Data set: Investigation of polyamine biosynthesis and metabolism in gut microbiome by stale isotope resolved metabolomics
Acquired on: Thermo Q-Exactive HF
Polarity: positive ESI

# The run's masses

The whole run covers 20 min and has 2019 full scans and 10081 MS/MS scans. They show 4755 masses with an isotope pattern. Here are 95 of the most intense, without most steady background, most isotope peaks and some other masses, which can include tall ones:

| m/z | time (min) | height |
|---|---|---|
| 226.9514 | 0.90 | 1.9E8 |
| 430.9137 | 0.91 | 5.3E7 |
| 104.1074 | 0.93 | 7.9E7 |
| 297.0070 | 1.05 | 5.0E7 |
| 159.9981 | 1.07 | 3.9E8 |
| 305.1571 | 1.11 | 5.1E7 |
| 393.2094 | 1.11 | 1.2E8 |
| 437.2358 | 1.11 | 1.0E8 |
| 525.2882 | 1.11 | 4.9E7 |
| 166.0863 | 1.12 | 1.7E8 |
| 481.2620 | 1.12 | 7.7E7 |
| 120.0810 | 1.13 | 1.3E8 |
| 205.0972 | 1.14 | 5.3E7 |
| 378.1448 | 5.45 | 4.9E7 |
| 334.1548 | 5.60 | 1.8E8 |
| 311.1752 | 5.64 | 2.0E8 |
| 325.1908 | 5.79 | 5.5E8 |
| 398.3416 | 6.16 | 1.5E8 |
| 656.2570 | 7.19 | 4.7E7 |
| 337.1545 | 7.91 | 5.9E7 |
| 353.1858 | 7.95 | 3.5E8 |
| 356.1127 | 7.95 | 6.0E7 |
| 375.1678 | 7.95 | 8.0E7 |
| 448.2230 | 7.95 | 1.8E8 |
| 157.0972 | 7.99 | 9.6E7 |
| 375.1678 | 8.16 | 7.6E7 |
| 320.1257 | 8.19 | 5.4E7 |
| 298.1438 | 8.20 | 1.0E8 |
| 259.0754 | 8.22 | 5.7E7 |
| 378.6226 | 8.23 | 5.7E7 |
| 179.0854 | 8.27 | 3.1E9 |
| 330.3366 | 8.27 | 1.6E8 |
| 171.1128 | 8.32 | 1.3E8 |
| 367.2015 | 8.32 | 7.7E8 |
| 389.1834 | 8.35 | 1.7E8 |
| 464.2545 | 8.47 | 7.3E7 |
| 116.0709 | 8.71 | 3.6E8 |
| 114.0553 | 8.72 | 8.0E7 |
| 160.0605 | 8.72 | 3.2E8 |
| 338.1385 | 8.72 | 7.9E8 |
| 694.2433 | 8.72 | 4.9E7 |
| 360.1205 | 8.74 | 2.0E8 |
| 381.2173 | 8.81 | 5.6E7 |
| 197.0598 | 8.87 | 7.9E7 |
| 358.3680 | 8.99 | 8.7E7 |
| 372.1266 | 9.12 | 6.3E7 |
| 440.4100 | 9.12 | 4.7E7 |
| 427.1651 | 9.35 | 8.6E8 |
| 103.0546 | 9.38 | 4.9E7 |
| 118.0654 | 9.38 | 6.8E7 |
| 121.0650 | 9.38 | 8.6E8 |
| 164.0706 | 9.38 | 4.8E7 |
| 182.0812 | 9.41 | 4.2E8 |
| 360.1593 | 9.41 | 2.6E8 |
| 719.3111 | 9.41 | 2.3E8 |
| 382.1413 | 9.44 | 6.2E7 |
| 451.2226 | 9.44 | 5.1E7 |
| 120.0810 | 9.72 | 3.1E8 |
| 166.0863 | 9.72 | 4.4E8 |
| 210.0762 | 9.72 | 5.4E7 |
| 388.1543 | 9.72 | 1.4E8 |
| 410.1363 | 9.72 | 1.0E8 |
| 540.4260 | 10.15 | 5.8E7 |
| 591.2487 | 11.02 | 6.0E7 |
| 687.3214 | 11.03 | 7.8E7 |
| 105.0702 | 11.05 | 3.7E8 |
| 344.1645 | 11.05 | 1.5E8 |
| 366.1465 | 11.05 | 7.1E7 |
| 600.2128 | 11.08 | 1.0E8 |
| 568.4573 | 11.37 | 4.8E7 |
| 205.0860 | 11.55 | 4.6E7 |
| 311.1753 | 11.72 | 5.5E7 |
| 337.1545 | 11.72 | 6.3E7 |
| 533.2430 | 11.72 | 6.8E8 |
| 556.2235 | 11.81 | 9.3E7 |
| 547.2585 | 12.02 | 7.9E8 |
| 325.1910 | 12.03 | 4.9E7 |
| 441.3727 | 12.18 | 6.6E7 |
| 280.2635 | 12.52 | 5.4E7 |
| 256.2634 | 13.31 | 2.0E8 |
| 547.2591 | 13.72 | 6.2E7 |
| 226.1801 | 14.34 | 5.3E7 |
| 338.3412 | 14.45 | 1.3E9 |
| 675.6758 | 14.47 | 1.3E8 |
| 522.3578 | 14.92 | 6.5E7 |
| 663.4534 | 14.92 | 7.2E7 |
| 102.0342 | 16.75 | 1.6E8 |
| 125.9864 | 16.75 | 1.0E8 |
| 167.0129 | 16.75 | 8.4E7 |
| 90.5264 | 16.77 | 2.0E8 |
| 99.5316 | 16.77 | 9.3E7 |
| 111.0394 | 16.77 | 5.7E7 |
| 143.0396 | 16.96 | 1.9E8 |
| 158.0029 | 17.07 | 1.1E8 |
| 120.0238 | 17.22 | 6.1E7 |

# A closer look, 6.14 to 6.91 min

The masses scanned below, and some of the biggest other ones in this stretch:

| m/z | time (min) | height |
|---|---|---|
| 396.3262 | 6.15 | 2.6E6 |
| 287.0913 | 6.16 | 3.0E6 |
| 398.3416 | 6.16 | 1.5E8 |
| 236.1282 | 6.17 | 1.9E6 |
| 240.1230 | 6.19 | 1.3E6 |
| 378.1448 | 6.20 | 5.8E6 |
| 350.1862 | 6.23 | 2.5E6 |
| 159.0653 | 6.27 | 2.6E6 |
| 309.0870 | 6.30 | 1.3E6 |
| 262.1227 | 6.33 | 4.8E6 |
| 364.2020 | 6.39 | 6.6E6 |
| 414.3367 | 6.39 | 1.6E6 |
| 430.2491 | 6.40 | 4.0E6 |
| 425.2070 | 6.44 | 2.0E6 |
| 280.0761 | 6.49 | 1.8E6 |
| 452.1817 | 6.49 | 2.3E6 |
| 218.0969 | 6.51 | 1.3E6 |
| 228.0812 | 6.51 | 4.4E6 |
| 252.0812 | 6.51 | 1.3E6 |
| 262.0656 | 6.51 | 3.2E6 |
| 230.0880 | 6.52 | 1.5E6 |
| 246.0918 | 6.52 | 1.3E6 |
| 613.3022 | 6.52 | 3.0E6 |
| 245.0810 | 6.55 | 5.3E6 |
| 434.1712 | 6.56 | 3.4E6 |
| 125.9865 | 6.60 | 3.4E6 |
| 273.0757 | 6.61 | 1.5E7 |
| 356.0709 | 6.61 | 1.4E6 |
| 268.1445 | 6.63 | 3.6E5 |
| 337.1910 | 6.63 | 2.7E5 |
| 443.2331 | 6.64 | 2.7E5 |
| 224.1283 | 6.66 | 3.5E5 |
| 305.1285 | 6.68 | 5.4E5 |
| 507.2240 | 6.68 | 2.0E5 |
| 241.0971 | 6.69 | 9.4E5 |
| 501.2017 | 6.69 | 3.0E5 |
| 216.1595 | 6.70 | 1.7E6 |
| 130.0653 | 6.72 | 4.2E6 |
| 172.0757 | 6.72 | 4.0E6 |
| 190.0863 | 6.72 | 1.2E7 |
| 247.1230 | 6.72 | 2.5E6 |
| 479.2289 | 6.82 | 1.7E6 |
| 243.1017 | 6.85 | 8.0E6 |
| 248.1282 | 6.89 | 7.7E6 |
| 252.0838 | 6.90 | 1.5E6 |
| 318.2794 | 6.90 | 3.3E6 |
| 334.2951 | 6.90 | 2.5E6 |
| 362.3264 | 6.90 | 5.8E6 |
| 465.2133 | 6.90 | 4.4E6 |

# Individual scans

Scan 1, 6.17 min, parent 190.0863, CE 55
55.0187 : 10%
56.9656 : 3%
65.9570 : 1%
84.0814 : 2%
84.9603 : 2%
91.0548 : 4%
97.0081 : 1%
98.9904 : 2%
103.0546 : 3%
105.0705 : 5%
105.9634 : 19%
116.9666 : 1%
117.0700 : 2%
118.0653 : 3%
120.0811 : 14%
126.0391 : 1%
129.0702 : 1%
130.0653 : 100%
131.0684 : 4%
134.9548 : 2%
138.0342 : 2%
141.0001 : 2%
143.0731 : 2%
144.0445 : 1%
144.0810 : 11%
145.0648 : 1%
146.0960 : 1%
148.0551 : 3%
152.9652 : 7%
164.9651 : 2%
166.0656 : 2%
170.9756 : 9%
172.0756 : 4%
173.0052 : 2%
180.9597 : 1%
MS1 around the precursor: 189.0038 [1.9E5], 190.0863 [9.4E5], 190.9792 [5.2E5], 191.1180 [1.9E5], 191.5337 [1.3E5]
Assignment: Peaks explained: 172.0756 C11H10NO+, 144.0810 C10H10N+, 130.0653 C9H8N+, 120.0811 C8H10N+, 105.0705 C8H9+, 55.0187 C3H3O+. Ion C11H12NO2+, likely [M+H]+ of C11H11NO2; structure open.
Candidates for C11H11NO2 [M+H]+, with the chance of each:
- 2-hydroxy-3-(1H-indol-3-yl)propanal, O=CC(O)Cc1c[nH]c2ccccc12: 12%
- none of these: 88%

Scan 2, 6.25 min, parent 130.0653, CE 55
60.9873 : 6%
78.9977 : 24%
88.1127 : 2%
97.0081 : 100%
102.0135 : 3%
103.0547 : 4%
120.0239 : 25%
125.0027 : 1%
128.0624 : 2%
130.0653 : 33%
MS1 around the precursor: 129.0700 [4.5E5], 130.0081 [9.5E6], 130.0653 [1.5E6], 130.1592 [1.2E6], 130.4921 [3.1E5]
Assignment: Appears at about the same time as scan 1, which has this ion among its fragments, so it may be a piece formed before the scan. Going by this scan only: Composition C9H8N+; not identified further. Much of the strong signal is not assigned to this ion. The spectrum may be mixed.

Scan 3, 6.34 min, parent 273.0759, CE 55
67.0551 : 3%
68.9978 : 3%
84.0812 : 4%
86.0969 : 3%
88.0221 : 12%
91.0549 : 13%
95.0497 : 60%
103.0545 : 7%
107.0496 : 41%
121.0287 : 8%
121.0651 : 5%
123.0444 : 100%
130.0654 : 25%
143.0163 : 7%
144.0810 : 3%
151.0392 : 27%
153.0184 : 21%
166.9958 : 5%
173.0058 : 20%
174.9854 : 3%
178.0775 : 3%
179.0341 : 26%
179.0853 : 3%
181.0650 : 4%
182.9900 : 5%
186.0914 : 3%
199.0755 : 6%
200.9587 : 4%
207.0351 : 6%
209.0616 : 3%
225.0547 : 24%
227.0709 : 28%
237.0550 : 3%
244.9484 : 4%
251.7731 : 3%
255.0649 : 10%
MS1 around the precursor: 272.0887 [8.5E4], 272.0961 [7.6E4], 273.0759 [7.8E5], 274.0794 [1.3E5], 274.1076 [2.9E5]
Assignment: Peaks explained: 227.0709 C14H11O3+, 123.0444 C7H7O2+, 107.0496 C7H7O+, 95.0497 C6H7O+. Ion C15H13O5+, likely [M+H]+ of C15H12O5; structure open.
Candidates for C15H12O5 [M+H]+, with the chance of each:
- BIDD:ER0071, O=C1c2c(O)cc(O)cc2OCC1c1ccc(O)cc1: 52%
- 6-Hydroxydihydrodaidzein, O=C1c2cc(O)c(O)cc2OCC1c1ccc(O)cc1: 18%
- 8-Hydroxydihydrodaidzein, O=C1c2ccc(O)c(O)c2OCC1c1ccc(O)cc1: 5%
- 7,8-dihydroxy-3-(4-hydroxyphenyl)-3,4-dihydrochromen-2-one, O=C1Oc2c(ccc(O)c2O)CC1c1ccc(O)cc1: 4%
- none of these: 21%

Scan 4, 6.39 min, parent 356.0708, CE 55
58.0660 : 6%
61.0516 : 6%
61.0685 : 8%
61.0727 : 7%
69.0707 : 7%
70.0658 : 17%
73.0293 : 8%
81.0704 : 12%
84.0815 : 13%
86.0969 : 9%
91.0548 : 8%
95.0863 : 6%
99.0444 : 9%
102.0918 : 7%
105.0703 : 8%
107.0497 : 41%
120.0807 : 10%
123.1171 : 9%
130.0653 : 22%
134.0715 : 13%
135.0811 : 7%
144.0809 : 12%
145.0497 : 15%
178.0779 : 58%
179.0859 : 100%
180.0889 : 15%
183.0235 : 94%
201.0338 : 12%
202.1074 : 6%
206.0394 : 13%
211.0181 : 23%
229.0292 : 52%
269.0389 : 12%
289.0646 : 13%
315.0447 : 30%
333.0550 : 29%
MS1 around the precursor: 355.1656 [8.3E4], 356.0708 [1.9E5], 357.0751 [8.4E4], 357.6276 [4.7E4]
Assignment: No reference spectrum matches. No confident formula. Small ions: 134.0715 C7H8N3+, 130.0653 C9H8N+, 107.0497 C7H7O+, 84.0815 C5H10N+, 70.0658 C4H8N+.

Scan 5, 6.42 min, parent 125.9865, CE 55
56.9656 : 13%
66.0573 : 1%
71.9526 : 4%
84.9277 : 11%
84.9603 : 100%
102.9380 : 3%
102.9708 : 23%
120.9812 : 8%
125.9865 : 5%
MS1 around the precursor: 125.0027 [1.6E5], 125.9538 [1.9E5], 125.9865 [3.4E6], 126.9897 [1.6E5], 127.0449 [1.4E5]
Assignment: Probably not a sample metabolite as such: calcium adduct ion, CaC3H4NO2+.

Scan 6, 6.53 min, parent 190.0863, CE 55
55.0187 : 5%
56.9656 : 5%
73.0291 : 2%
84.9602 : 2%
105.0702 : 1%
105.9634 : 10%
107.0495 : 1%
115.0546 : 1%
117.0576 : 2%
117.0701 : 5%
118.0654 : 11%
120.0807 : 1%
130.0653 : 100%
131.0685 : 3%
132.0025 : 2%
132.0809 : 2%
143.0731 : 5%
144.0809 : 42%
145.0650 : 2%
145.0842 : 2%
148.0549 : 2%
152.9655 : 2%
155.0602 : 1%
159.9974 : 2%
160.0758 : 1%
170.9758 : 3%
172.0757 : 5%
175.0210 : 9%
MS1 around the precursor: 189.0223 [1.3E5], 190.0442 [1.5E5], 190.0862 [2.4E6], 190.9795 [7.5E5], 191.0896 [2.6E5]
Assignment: Assigned ions: 144.0809 C10H10N+, 130.0653 C9H8N+, 118.0654 C8H8N+. Ion C11H12NO2+, likely [M+H]+ of C11H11NO2; structure open.
Candidates for C11H11NO2 [M+H]+, with the chance of each:
- 2-hydroxy-3-(1H-indol-3-yl)propanal, O=CC(O)Cc1c[nH]c2ccccc12: 12%
- none of these: 88%

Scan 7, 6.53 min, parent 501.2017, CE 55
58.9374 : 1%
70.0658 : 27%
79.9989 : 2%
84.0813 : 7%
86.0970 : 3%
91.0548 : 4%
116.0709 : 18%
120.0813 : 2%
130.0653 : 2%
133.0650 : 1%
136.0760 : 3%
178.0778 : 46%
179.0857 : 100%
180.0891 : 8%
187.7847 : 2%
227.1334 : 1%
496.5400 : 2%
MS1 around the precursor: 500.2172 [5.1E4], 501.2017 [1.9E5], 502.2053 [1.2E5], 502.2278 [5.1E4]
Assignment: Assigned ions: 179.0857 C14H11+, 116.0709 C5H10NO2+, 70.0658 C4H8N+. Composition C29H29N2O6+; not identified further. Class: Carboxylic acids and derivatives.

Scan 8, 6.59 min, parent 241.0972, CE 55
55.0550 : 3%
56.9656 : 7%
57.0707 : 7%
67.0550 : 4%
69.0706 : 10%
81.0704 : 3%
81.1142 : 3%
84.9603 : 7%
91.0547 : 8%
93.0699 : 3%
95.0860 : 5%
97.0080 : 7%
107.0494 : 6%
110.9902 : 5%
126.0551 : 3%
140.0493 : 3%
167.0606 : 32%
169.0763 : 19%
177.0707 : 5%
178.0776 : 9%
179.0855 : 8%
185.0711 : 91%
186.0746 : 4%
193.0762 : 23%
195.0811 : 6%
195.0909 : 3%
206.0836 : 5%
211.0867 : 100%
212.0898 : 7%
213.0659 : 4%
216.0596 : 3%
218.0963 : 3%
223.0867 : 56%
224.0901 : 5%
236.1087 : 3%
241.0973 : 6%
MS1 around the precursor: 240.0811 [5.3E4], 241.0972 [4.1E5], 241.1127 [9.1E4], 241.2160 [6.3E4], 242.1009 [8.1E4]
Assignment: Ion C14H13N2O2+, likely [M+H]+ of C14H12N2O2; structure open.
Candidates for C14H12N2O2 [M+H]+, with the chance of each:
- 3-hydroxy-1-(9H-pyrido[3,4-b]indol-1-yl)propan-1-one, O=C(CCO)c1nccc2c1[nH]c1ccccc12 (in silico): 18%
- none of these: 82%

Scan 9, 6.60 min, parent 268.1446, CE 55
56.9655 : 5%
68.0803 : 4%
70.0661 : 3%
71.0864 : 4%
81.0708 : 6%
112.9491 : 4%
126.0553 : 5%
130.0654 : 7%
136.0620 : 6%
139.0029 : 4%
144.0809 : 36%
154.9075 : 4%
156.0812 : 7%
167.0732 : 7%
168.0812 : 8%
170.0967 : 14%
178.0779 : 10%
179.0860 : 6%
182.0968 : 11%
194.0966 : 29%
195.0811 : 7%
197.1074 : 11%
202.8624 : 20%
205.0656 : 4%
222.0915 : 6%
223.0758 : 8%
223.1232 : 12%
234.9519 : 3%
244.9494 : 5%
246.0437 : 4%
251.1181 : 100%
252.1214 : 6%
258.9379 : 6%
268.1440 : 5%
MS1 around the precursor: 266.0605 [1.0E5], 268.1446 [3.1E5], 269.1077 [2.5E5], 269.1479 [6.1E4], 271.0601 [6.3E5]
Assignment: Peaks explained: 251.1181 C16H15N2O+, 223.1232 C15H15N2+, 194.0966 C14H12N+, 182.0968 C13H12N+, 170.0967 C12H12N+, 144.0809 C10H10N+. Ion C16H18N3O+, likely [M+H]+ of C16H17N3O; structure open.
Candidates for C16H17N3O [M+H]+, with the chance of each:
- NC(=O)C1=CN2CCc3c([nH]c4ccccc34)C2CC1 (in silico): 5%
- CN1CC(C(N)=O)=CC2c3cccc4[nH]cc(c34)CC21: 5%
- none of these: 90%

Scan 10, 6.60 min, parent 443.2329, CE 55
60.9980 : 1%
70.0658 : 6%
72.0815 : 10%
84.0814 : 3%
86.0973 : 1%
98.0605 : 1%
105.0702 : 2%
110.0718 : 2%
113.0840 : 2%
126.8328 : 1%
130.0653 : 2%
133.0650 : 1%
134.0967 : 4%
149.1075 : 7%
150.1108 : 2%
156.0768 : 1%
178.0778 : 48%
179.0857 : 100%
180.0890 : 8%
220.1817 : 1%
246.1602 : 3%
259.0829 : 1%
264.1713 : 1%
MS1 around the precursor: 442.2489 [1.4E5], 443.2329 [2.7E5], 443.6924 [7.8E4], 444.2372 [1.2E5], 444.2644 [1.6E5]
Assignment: Fragments: 179.0857 C14H11+, 149.1075 C9H13N2+, 72.0815 C4H10N+, 70.0658 C4H8N+. Composition C28H31N2O3+; not identified further. Class: Fluorenes.

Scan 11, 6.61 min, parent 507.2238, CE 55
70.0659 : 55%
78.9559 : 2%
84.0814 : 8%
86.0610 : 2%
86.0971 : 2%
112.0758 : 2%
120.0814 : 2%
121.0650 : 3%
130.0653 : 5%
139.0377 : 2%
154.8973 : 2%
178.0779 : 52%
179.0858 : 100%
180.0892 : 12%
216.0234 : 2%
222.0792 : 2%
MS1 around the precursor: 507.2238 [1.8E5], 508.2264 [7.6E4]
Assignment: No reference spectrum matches. Candidate ion formulas, none certain: C27H31N4O6+ 0.31. Small ions: 130.0653 C9H8N+, 84.0814 C5H10N+, 70.0659 C4H8N+.

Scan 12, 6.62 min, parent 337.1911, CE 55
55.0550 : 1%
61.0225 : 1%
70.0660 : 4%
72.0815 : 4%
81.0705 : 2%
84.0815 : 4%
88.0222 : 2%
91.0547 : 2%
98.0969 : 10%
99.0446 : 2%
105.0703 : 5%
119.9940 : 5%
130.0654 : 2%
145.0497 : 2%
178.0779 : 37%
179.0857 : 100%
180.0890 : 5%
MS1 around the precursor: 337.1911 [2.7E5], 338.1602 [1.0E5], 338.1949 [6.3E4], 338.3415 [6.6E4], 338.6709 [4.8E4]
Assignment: Peaks explained: 179.0857 C14H11+, 105.0703 C8H9+, 98.0969 C6H12N+, 84.0815 C5H10N+, 72.0815 C4H10N+. Formula only (level 4): ion C21H25N2O2+; adduct uncertain.

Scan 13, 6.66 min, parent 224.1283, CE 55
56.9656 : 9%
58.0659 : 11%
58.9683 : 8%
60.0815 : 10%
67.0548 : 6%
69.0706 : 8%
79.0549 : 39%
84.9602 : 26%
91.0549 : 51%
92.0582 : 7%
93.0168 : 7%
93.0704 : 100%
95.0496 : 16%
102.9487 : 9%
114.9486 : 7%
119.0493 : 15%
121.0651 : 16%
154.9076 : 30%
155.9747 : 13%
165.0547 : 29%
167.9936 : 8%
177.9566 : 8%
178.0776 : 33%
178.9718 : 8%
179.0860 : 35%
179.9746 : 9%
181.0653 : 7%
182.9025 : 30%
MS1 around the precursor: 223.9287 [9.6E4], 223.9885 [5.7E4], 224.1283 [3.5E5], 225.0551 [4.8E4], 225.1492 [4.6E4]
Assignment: Fragments: 165.0547 C9H9O3+, 93.0704 C7H9+, 91.0549 C7H7+, 79.0549 C6H7+. Composition C12H18NO3+; not identified further.

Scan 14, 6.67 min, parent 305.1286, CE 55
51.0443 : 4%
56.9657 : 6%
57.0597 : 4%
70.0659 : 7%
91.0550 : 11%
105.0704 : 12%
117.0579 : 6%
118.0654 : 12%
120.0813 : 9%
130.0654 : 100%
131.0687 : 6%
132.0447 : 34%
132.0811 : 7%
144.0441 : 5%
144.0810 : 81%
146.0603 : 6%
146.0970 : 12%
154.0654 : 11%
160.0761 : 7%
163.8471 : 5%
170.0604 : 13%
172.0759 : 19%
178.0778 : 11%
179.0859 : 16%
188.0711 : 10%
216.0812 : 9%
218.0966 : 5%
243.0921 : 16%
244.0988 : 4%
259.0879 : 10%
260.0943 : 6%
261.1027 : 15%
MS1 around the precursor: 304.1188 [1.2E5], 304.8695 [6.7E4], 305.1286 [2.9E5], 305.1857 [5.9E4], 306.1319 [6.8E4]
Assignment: Assigned ions: 172.0759 C11H10NO+, 144.0810 C10H10N+, 132.0447 C8H6NO+, 130.0654 C9H8N+. Ion C19H17N2O2+, likely [M+H]+ of C19H16N2O2; structure open. Class: Indoles and derivatives.

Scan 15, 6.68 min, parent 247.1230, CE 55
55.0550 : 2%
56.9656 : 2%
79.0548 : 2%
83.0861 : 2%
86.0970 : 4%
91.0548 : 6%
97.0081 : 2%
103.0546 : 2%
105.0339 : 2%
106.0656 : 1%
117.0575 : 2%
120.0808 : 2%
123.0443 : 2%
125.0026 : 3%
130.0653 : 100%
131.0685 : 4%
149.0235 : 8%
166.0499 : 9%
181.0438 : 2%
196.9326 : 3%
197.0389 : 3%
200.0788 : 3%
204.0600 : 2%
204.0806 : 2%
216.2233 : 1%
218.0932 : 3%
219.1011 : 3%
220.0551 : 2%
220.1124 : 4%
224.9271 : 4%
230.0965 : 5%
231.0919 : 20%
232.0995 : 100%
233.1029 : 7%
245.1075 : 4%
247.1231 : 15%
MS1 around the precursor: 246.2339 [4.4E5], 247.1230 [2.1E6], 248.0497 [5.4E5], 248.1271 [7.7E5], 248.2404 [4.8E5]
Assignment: Fragments: 231.0919 C16H11N2+, 130.0653 C9H8N+. Ion C17H15N2+, likely [M+H]+ of C17H14N2; structure open. Class: Indoles and derivatives.
Candidates for C17H14N2 [M+H]+, with the chance of each:
- 3-(1H-indol-3-yl)-2-methyl-1H-indole, Cc1[nH]c2ccccc2c1-c1c[nH]c2ccccc12: 13%
- 2-(1H-indol-2-yl)-3-methyl-1H-indole, Cc1c(-c2cc3ccccc3[nH]2)[nH]c2ccccc12: 3%
- 3-(1H-indol-3-yl)-7-methyl-1H-indole, Cc1cccc2c(-c3c[nH]c4ccccc34)c[nH]c12: 3%
- none of these: 81%

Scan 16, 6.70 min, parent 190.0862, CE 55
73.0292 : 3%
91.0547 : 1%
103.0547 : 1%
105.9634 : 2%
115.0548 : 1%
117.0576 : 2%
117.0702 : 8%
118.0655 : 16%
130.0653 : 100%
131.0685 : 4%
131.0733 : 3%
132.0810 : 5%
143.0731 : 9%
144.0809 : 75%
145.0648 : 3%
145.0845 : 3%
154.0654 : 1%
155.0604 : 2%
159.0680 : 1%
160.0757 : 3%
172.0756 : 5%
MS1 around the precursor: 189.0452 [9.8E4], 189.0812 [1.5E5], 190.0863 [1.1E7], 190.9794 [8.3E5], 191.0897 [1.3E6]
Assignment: Fragment formulas: 172.0756 C11H10NO+, 160.0757 C10H10NO+, 144.0809 C10H10N+, 132.0810 C9H10N+, 130.0653 C9H8N+, 118.0655 C8H8N+. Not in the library, but it fragments like 2-hydroxy-3-(1H-indol-3-yl)butanoic acid (CC(c1c[nH]c2ccccc12)C(O)C(=O)O) offset by -30.0106 = -CH2O. (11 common, 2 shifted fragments) Likely C11H11NO2, observed as [M+H]+. Treat the relationship as a lead only.

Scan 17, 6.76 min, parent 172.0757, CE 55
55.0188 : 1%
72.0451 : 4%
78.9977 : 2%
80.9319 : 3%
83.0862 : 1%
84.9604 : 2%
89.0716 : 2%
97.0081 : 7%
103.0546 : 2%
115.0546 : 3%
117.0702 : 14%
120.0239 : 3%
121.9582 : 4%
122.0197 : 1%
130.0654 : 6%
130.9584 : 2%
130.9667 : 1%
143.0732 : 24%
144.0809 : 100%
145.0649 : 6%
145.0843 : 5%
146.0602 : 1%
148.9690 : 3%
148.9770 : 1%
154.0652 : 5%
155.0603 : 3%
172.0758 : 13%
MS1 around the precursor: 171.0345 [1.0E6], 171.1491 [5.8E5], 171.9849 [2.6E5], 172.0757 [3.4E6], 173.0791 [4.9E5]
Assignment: This mass peaks at the same time as that of scan 1, and the two masses fit one molecule, C11H11NO2, as [M+H]+ there and [M+H-H2O]+ here. That would make the ion C11H10NO+.
Candidates for C11H9NO [M+H]+, with the chance of each:
- 2-(1H-indol-3-yl)prop-2-enal, C=C(C=O)c1c[nH]c2ccccc12: 34%
- none of these: 66%

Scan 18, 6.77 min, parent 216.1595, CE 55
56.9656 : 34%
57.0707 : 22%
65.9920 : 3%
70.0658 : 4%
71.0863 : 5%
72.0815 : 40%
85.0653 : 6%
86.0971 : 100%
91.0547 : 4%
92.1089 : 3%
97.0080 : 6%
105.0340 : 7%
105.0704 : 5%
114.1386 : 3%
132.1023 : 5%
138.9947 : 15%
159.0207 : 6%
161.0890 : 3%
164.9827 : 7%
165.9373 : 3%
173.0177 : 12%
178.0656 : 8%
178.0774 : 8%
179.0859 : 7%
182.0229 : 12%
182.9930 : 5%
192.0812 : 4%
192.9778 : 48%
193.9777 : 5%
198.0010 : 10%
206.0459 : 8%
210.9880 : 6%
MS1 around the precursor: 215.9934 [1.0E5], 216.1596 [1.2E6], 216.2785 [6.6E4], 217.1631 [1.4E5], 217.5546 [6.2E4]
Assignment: Fragment formulas: 86.0971 C5H12N+, 72.0815 C4H10N+, 57.0707 C4H9+. Ion C11H22NO3+, likely [M+H]+ of C11H21NO3; structure open. Class: Carboxylic acids and derivatives.

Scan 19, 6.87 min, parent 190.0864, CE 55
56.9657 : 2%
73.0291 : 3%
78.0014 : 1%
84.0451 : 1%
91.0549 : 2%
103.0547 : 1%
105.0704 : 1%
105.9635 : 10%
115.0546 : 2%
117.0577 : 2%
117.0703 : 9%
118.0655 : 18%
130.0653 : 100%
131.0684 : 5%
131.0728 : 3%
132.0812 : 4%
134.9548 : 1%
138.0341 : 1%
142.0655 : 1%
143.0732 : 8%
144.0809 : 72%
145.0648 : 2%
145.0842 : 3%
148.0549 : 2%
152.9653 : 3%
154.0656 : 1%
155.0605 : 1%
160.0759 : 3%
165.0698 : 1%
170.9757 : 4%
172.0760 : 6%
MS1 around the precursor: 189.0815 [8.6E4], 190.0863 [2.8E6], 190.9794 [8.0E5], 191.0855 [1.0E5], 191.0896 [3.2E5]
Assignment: Fragments: 172.0760 C11H10NO+, 144.0809 C10H10N+, 130.0653 C9H8N+, 118.0655 C8H8N+. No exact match. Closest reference: 2-hydroxy-3-(1H-indol-3-yl)butanoic acid, CC(c1c[nH]c2ccccc12)C(O)C(=O)O ([M+H]+ 220.0968), shifted by -30.0106 (-CH2O). 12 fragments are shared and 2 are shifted. Likely C11H11NO2, observed as [M+H]+. The link is tentative.

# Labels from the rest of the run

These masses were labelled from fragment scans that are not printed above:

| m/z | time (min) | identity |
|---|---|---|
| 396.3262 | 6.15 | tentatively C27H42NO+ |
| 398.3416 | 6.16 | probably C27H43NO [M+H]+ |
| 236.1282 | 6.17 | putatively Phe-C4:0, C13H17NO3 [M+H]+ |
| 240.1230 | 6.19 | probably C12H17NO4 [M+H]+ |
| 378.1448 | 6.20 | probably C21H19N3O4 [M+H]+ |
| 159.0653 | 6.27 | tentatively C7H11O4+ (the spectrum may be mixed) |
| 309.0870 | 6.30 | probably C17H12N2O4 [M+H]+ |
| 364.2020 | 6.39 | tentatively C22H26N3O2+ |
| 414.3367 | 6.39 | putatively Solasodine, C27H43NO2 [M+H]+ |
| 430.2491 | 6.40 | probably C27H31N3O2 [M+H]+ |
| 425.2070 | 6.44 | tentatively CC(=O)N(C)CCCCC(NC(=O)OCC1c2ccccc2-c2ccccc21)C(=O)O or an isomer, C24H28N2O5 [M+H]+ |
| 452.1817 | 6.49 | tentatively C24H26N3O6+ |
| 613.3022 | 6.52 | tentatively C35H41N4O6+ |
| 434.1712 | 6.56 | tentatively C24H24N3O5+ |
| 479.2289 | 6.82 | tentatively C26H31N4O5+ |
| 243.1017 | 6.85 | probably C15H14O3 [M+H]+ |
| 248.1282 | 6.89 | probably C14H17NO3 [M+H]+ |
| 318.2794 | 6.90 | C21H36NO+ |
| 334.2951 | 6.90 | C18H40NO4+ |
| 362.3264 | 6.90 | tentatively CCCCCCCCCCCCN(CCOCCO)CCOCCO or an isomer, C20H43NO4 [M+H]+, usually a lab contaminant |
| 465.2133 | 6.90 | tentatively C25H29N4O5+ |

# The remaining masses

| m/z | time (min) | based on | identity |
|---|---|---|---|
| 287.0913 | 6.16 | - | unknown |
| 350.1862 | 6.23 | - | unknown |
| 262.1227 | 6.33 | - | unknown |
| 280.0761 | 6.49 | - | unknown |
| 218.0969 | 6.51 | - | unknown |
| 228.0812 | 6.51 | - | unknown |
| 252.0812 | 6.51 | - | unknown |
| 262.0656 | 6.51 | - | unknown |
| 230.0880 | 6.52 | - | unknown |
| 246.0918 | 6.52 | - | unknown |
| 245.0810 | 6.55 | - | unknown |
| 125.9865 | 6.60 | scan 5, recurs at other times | probably a calcium adduct ion (perhaps background, or a peak's tail) |
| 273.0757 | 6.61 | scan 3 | probably C15H12O5 [M+H]+ |
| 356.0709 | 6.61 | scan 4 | unknown |
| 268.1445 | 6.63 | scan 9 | probably C16H17N3O [M+H]+ |
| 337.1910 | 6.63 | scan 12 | C21H25N2O2+ |
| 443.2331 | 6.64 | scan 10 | C28H31N2O3+ |
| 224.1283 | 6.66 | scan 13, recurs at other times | C12H18NO3+ (perhaps background, or a peak's tail) |
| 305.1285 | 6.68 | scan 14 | probably C19H16N2O2 [M+H]+ |
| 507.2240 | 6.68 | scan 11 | unknown |
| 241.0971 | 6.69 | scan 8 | probably C14H12N2O2 [M+H]+ |
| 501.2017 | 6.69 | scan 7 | C29H29N2O6+ |
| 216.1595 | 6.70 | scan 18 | probably C11H21NO3 [M+H]+ |
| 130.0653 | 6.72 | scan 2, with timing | C9H8N+, probably an in-source fragment of the molecule that gives 190.0863 (C11H11NO2) |
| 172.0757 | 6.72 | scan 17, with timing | probably [M+H-H2O]+ of the molecule that gives 190.0863 (C11H11NO2) |
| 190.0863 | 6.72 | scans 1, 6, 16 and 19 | probably C11H11NO2 [M+H]+ |
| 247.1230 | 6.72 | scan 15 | probably C17H14N2 [M+H]+ |
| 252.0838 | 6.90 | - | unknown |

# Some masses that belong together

- At 6.72 min, 3 masses probably come from one molecule, C11H11NO2: 190.0863 [M+H]+, 172.0757 [M+H-H2O]+ and 130.0653 fragment.